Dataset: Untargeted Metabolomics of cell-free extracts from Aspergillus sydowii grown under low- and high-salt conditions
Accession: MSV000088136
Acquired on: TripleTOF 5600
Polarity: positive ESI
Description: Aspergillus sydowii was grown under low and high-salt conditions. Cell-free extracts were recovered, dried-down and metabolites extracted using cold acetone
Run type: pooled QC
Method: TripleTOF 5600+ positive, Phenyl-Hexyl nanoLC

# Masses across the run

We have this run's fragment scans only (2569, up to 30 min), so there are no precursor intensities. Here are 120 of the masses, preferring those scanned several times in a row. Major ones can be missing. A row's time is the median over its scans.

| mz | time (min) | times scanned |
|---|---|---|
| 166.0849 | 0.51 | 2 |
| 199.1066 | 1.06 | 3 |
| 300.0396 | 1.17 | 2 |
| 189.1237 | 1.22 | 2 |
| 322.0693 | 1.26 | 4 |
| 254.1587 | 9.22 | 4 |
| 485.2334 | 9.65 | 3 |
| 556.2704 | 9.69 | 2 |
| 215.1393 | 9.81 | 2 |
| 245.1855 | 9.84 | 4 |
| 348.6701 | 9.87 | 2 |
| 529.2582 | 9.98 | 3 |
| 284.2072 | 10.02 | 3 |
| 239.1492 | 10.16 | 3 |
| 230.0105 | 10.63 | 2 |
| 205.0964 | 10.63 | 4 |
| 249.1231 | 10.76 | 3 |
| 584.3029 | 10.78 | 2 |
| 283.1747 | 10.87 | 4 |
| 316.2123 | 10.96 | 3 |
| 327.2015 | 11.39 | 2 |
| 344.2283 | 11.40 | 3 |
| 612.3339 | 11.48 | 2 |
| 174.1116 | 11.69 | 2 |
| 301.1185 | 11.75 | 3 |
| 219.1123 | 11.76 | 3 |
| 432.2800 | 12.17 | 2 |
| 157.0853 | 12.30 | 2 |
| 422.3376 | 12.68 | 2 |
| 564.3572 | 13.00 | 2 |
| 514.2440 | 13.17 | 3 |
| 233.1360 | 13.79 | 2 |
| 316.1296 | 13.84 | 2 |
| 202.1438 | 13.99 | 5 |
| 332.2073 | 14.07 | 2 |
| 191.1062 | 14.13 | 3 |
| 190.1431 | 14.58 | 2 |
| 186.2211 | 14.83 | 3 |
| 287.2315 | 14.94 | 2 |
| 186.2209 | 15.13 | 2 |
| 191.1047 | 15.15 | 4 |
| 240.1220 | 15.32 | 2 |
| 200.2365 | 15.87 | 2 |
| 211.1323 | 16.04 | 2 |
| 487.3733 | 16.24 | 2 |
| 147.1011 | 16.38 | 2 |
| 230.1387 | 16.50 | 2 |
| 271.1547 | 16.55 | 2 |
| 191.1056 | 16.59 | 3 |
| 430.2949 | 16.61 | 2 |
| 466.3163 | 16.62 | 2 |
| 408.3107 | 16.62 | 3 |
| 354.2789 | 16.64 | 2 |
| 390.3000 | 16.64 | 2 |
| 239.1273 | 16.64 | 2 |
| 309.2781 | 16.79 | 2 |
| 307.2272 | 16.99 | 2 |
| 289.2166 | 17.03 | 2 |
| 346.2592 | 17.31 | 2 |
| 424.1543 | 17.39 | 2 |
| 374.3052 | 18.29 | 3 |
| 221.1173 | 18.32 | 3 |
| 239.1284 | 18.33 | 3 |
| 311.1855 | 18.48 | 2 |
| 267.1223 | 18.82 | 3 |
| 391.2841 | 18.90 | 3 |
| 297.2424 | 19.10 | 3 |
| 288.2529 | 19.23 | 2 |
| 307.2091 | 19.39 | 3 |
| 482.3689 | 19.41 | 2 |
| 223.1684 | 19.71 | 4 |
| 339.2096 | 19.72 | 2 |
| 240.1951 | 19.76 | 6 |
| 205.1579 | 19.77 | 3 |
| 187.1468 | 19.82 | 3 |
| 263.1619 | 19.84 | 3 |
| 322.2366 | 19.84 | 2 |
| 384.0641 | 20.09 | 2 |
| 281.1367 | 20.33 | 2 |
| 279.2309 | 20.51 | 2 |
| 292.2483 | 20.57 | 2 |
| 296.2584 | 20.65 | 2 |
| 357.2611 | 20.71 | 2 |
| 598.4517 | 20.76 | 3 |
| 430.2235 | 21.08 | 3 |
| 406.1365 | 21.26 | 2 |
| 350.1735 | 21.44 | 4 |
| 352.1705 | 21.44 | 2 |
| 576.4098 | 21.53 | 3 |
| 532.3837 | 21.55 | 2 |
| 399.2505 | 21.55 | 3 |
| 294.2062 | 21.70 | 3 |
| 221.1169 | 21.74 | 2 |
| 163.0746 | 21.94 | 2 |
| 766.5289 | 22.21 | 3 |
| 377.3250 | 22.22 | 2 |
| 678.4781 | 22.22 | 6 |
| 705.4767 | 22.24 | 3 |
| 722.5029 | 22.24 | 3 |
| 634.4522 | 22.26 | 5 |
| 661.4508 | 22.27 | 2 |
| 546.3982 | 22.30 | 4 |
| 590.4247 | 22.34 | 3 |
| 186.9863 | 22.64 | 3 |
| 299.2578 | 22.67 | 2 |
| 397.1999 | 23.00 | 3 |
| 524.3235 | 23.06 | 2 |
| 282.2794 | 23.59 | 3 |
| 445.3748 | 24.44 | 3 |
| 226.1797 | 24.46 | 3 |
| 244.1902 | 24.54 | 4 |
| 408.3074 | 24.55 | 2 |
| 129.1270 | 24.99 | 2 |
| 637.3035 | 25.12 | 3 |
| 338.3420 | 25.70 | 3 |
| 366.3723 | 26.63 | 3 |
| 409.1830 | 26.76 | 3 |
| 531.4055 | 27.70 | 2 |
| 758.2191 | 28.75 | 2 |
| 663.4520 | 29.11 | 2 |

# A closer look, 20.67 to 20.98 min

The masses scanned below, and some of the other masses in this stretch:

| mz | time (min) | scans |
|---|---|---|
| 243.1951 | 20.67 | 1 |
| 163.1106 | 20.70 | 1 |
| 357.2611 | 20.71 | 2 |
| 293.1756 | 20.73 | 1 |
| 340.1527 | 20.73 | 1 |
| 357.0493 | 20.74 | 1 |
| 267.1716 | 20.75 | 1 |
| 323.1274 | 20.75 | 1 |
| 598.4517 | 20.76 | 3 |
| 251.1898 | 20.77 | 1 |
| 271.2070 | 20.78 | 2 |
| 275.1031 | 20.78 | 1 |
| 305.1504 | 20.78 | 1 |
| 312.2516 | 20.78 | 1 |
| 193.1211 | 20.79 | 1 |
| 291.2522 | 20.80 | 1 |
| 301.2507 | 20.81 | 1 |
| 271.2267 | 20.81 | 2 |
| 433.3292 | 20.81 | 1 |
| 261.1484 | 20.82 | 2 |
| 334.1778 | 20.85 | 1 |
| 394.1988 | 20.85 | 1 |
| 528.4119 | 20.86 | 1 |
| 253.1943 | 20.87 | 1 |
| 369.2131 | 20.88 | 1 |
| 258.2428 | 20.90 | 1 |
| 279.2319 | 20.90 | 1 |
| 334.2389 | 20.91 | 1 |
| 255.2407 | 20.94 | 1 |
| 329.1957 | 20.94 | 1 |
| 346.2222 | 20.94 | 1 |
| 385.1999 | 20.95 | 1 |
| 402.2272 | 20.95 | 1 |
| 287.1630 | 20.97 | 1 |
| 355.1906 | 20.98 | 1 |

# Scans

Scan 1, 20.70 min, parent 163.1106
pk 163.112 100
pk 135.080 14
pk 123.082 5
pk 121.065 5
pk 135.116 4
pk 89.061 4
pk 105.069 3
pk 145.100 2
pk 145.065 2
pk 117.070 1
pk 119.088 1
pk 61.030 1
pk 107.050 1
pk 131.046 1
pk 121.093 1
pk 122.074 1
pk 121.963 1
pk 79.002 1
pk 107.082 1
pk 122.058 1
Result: The ion is C11H15O+. (p = 1.00).
Peak formulas, by exact mass: 105.069 C8H9+ (loss of C3H6O); 107.050 C7H7O+ (loss of C4H8); 117.070 C9H9+ (loss of C2H6O); 121.065 C8H9O+ (loss of C3H6); 123.082 C8H11O+ (loss of C3H4); 135.080 C9H11O+ (loss of C2H4); 135.116 C10H15+ (loss of CO); 163.112 C11H15O+ precursor

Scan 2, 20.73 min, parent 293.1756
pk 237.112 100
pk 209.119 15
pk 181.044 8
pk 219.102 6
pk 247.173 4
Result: Tentative composition C17H25O4+. (p = 0.77).
Peak formulas, by exact mass: 209.119 C12H17O3+ (loss of C5H8O); 219.102 C13H15O3+ (loss of C4H10O); 237.112 C13H17O4+ (loss of C4H8)

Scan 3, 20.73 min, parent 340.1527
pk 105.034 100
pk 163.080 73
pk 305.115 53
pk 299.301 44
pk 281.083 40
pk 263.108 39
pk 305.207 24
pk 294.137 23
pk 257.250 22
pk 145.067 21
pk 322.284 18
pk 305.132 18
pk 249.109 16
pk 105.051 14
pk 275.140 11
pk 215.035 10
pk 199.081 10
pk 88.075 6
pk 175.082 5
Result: Tentative composition C20H22NO4+. Another ion of the same compound would help confirm this.

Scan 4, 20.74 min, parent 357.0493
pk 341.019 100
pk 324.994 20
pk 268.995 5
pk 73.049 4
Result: Reads as siloxane background ion. (p = 0.95)

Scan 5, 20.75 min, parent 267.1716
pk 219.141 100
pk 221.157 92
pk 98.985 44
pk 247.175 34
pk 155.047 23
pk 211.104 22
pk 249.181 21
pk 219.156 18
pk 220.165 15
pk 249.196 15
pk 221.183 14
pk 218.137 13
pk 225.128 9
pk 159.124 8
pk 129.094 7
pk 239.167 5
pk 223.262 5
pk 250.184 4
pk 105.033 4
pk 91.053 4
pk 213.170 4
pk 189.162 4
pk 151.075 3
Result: The ion is C12H28O4P+. Some main peaks are unassigned, so the spectrum may be mixed.

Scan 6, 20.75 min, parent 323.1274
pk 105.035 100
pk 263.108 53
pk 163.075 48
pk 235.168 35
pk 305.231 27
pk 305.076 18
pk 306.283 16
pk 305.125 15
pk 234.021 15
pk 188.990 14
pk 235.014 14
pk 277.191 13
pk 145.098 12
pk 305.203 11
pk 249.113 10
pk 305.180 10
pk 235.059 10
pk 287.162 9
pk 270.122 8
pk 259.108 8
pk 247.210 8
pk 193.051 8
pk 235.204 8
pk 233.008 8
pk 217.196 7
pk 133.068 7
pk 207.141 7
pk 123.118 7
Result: C20H19O4+; most likely C20H18O4 as [M+H]+. No structure assigned. (p = 0.71).
Peak formulas, by exact mass: 105.035 C7H5O+; 163.075 C10H11O2+ (loss of C10H8O2); 193.051 C10H9O4+ (loss of C10H10); 263.108 C18H15O2+ (loss of C2H4O2)
Chance of each structure for C20H18O4 [M+H]+: 3,4-dibenzoylhexane-2,5-dione, CC(=O)C(C(=O)c1ccccc1)C(C(C)=O)C(=O)c1ccccc1, p=0.14; not listed, p=0.86

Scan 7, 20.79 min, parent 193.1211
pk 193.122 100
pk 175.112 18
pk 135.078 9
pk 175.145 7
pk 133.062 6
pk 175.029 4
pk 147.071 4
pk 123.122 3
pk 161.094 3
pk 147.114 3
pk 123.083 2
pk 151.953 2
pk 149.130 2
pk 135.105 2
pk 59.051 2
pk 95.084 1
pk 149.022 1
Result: The ion is C12H17O2+. This scan alone may not settle the call.

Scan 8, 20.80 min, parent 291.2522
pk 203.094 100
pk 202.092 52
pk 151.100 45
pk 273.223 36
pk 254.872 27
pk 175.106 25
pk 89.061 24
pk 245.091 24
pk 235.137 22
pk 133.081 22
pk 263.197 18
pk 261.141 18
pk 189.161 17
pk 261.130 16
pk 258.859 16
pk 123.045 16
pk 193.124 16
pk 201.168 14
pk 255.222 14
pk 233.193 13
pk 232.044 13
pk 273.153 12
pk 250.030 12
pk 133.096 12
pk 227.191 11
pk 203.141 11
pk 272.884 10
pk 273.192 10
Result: Small ions: 89.061 C4H9O2+. Possible markers: 89.061 (polyethylene glycol unit).

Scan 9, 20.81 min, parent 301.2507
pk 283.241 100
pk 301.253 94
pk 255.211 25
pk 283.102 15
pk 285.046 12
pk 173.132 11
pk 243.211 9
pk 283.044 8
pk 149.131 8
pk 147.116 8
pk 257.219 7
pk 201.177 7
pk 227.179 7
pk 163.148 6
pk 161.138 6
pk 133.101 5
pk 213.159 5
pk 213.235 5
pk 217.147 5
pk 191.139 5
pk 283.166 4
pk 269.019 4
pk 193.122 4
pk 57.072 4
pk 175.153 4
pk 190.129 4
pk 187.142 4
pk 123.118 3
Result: Tentative composition C21H33O+. (p = 0.87). Likely class: Steroids and steroid derivatives.
Peak formulas, by exact mass: 133.101 C10H13+ (loss of C11H20O); 147.116 C11H15+ (loss of C10H18O); 149.131 C11H17+ (loss of C10H16O); 163.148 C12H19+ (loss of C9H14O); 173.132 C13H17+ (loss of C8H16O); 227.179 C17H23+ (loss of C4H10O); 243.211 C18H27+ (loss of C3H6O); 255.211 C19H27+ (loss of C2H6O); 283.241 C21H31+ (loss of H2O); 301.253 C21H33O+ precursor
Chance of each structure: 3alpha-hydroxy-5alpha-pregnan-20-one, CC(=O)C1CCC2C3CCC4CC(O)CCC4(C)C3CCC12C as [M+H-H2O]+, p=0.24; 5alpha-Pregn-2-en-20-one, CC(=O)C1CCC2C3CCC4CC=CCC4(C)C3CCC12C as [M+H]+, p=0.08; C=CC1CCC2C3CC=C4CC(O)CCC4(C)C3CCC12C as [M+H]+, p=0.05; not listed, p=0.63

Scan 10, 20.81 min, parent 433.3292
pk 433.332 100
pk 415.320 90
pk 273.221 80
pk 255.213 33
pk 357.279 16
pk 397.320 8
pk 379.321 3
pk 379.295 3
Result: C27H45O4+; most likely C27H44O4 as [M+H]+. No structure assigned. (p = 0.93).
Peak formulas, by exact mass: 255.213 C19H27+ (loss of C8H18O4); 273.221 C19H29O+ (loss of C8H16O3); 357.279 C24H37O2+ (loss of C3H8O2); 415.320 C27H43O3+ (loss of H2O); 433.332 C27H45O4+ precursor
Chance of each structure for C27H44O4 [M+H]+: Barbourgenin, CC1C2C(CC3C4CCC5CC(O)CCC5(C)C4CCC32C)OC12CCC(CO)CO2, p=0.10; CC1C2C(CC3C4CCC5CC(O)CCC5(C)C4CCC32C)OC12CCC(C)(O)CO2, p=0.06; CC1COC(C2(O)OC3CC4C5CCC6CC(O)CCC6(C)C5CCC4(C)C3C2C)C1, p=0.05; CC1COC2(OC3CC4C5CCC6CC(O)CCC6(C)C5CCC4(C)C3C2C)C(O)C1, p=0.05; not listed, p=0.74

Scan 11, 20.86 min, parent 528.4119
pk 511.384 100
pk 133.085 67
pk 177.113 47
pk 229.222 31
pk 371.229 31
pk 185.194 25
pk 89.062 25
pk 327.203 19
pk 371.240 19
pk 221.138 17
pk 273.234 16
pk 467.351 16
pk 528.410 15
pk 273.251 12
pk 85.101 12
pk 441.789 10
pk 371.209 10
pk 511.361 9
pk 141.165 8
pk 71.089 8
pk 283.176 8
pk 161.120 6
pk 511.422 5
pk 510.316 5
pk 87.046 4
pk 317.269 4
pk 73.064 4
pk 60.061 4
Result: [M+NH4]+ of C26H54O9; a weak lead is CCCCCCCCCCOCCOCCOCCOCCOCCOCCOCCOCCO or something close to it. (p = 0.56). Likely class: Organooxygen compounds.
Peak formulas, by exact mass: 85.101 C6H13+; 87.046 C4H7O2+; 89.062 C4H9O2+; 133.085 C6H13O3+; 141.165 C10H21+; 177.113 C8H17O4+; 221.138 C10H21O5+; 283.176 C12H27O7+; 327.203 C14H31O8+; 371.229 C16H35O9+ (loss of C10H23N); 511.384 C26H55O9+ (loss of NH3); 528.410 C26H58NO9+ precursor

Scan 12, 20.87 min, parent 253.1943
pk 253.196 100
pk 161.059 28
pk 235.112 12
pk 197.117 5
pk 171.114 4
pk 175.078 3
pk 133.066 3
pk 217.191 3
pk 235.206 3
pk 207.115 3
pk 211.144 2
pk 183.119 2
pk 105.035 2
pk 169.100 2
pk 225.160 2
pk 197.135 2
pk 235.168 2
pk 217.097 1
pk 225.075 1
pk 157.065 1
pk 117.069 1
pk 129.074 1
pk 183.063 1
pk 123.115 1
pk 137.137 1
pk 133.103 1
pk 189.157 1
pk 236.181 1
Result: The ion is C19H25+. Another ion of the same compound would help confirm this.

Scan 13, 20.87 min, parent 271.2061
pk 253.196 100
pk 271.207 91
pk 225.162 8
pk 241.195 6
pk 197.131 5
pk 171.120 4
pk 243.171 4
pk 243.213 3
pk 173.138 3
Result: The ion is C19H27O+. (p = 0.98).
Peak formulas, by exact mass: 197.131 C15H17+ (loss of C4H10O); 241.195 C18H25+ (loss of CH2O); 253.196 C19H25+ (loss of H2O); 271.207 C19H27O+ precursor
Chance of each structure: Dehydroepiandrosterone, CC12CCC3C(CC=C4CC(O)CCC43C)C1CCC2=O as [M+H-H2O]+, p=0.06; CC(C)c1ccc2c(c1)CCC1C3(CCCC21C)CO3 as [M+H]+, p=0.04; not listed, p=0.90

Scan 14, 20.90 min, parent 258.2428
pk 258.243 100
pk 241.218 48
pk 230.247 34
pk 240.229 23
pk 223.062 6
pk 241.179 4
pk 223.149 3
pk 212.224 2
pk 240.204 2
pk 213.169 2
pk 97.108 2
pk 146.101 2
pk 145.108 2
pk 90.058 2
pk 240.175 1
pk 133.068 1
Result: The ion is C15H32NO2+. This scan alone may not settle the call. (p = 0.96).
Peak formulas, by exact mass: 230.247 C14H32NO+ (loss of CO); 241.218 C15H29O2+ (loss of NH3); 258.243 C15H32NO2+ precursor
Chance of each structure: 1-(2,2-dimethyloxan-4-yl)octan-1-one, CCCCCCCC(=O)C1CCOC(C)(C)C1 as [M+NH4]+, p=0.27; N-[(2S)-1-hydroxy-3-methylbutan-2-yl]decanamide, CCCCCCCCCC(=O)NC(CO)C(C)C as [M+H]+, p=0.04; not listed, p=0.69

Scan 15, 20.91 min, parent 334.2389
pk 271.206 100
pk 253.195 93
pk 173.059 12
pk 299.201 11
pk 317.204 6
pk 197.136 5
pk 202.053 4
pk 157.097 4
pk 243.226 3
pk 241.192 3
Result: C20H32NO3+; most likely C20H28O3 as [M+NH4]+. No structure assigned. (p = 0.84).
Peak formulas, by exact mass: 173.059 C11H9O2+; 253.195 C19H25+; 271.206 C19H27O+ (loss of CH5NO2); 299.201 C20H27O2+ (loss of H2O + NH3)

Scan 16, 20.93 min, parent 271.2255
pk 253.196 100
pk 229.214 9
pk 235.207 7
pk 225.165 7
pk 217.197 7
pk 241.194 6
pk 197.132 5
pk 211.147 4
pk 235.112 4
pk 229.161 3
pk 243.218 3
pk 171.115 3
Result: Tentative composition C16H31O3+. This scan alone may not settle the call.

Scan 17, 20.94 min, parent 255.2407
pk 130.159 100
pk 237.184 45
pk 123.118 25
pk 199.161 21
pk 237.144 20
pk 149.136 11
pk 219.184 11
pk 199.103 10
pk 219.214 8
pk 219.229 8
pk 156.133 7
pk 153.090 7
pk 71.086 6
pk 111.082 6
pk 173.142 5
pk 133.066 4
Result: Small ions: 130.159 C8H20N+.

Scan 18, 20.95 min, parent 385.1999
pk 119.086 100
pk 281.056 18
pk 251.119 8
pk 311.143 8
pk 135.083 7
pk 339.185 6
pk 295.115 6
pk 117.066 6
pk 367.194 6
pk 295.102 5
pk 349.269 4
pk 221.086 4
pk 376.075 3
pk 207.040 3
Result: Tentative composition C23H29O5+. Another ion of the same compound would help confirm this. (p = 0.86).
Peak formulas, by exact mass: 119.086 C9H11+; 367.194 C23H27O4+ (loss of H2O)

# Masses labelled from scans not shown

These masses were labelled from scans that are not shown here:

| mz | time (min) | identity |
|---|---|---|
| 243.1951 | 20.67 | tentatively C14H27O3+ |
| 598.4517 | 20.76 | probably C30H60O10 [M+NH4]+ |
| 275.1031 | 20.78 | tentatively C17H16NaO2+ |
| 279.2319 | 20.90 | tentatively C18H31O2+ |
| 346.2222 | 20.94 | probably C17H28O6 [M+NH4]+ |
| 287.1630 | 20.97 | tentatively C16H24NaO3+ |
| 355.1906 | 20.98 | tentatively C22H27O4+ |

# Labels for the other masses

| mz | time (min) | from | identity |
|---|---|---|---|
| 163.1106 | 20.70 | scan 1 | C11H15O+ |
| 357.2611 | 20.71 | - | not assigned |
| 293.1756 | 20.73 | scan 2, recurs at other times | tentatively C17H25O4+ (perhaps background, or a peak's tail) |
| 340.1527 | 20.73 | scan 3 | tentatively C20H22NO4+ |
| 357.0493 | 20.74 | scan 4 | probably a siloxane background ion |
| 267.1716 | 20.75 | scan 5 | probably C12H28O4P+ (the spectrum may be mixed) |
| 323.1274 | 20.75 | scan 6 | probably C20H18O4 [M+H]+ |
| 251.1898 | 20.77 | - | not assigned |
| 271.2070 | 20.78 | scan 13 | C19H27O+ |
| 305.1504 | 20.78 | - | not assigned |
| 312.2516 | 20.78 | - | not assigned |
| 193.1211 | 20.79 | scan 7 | probably C12H17O2+ |
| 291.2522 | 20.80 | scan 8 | not assigned |
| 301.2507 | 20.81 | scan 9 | tentatively C21H33O+ |
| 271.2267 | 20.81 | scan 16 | tentatively C16H31O3+ |
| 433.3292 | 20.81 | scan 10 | probably C27H44O4 [M+H]+ |
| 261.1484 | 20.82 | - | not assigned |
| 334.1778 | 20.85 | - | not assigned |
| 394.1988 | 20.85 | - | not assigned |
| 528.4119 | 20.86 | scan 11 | tentatively CCCCCCCCCCOCCOCCOCCOCCOCCOCCOCCOCCO or an isomer, C26H54O9 [M+NH4]+, usually a lab contaminant |
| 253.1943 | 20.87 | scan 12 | probably C19H25+ |
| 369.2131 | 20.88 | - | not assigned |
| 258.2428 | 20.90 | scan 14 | probably C15H32NO2+ |
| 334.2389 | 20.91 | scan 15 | probably C20H28O3 [M+NH4]+ |
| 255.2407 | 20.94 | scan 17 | not assigned |
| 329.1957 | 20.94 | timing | probably [M+H]+ of the molecule that gives 346.2222 (C17H28O6) |
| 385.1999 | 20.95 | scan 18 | tentatively C23H29O5+ |
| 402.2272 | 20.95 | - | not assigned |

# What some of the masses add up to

- At 20.94 min, 2 masses probably come from one molecule, C17H28O6: 346.2222 [M+NH4]+ and 329.1957 [M+H]+.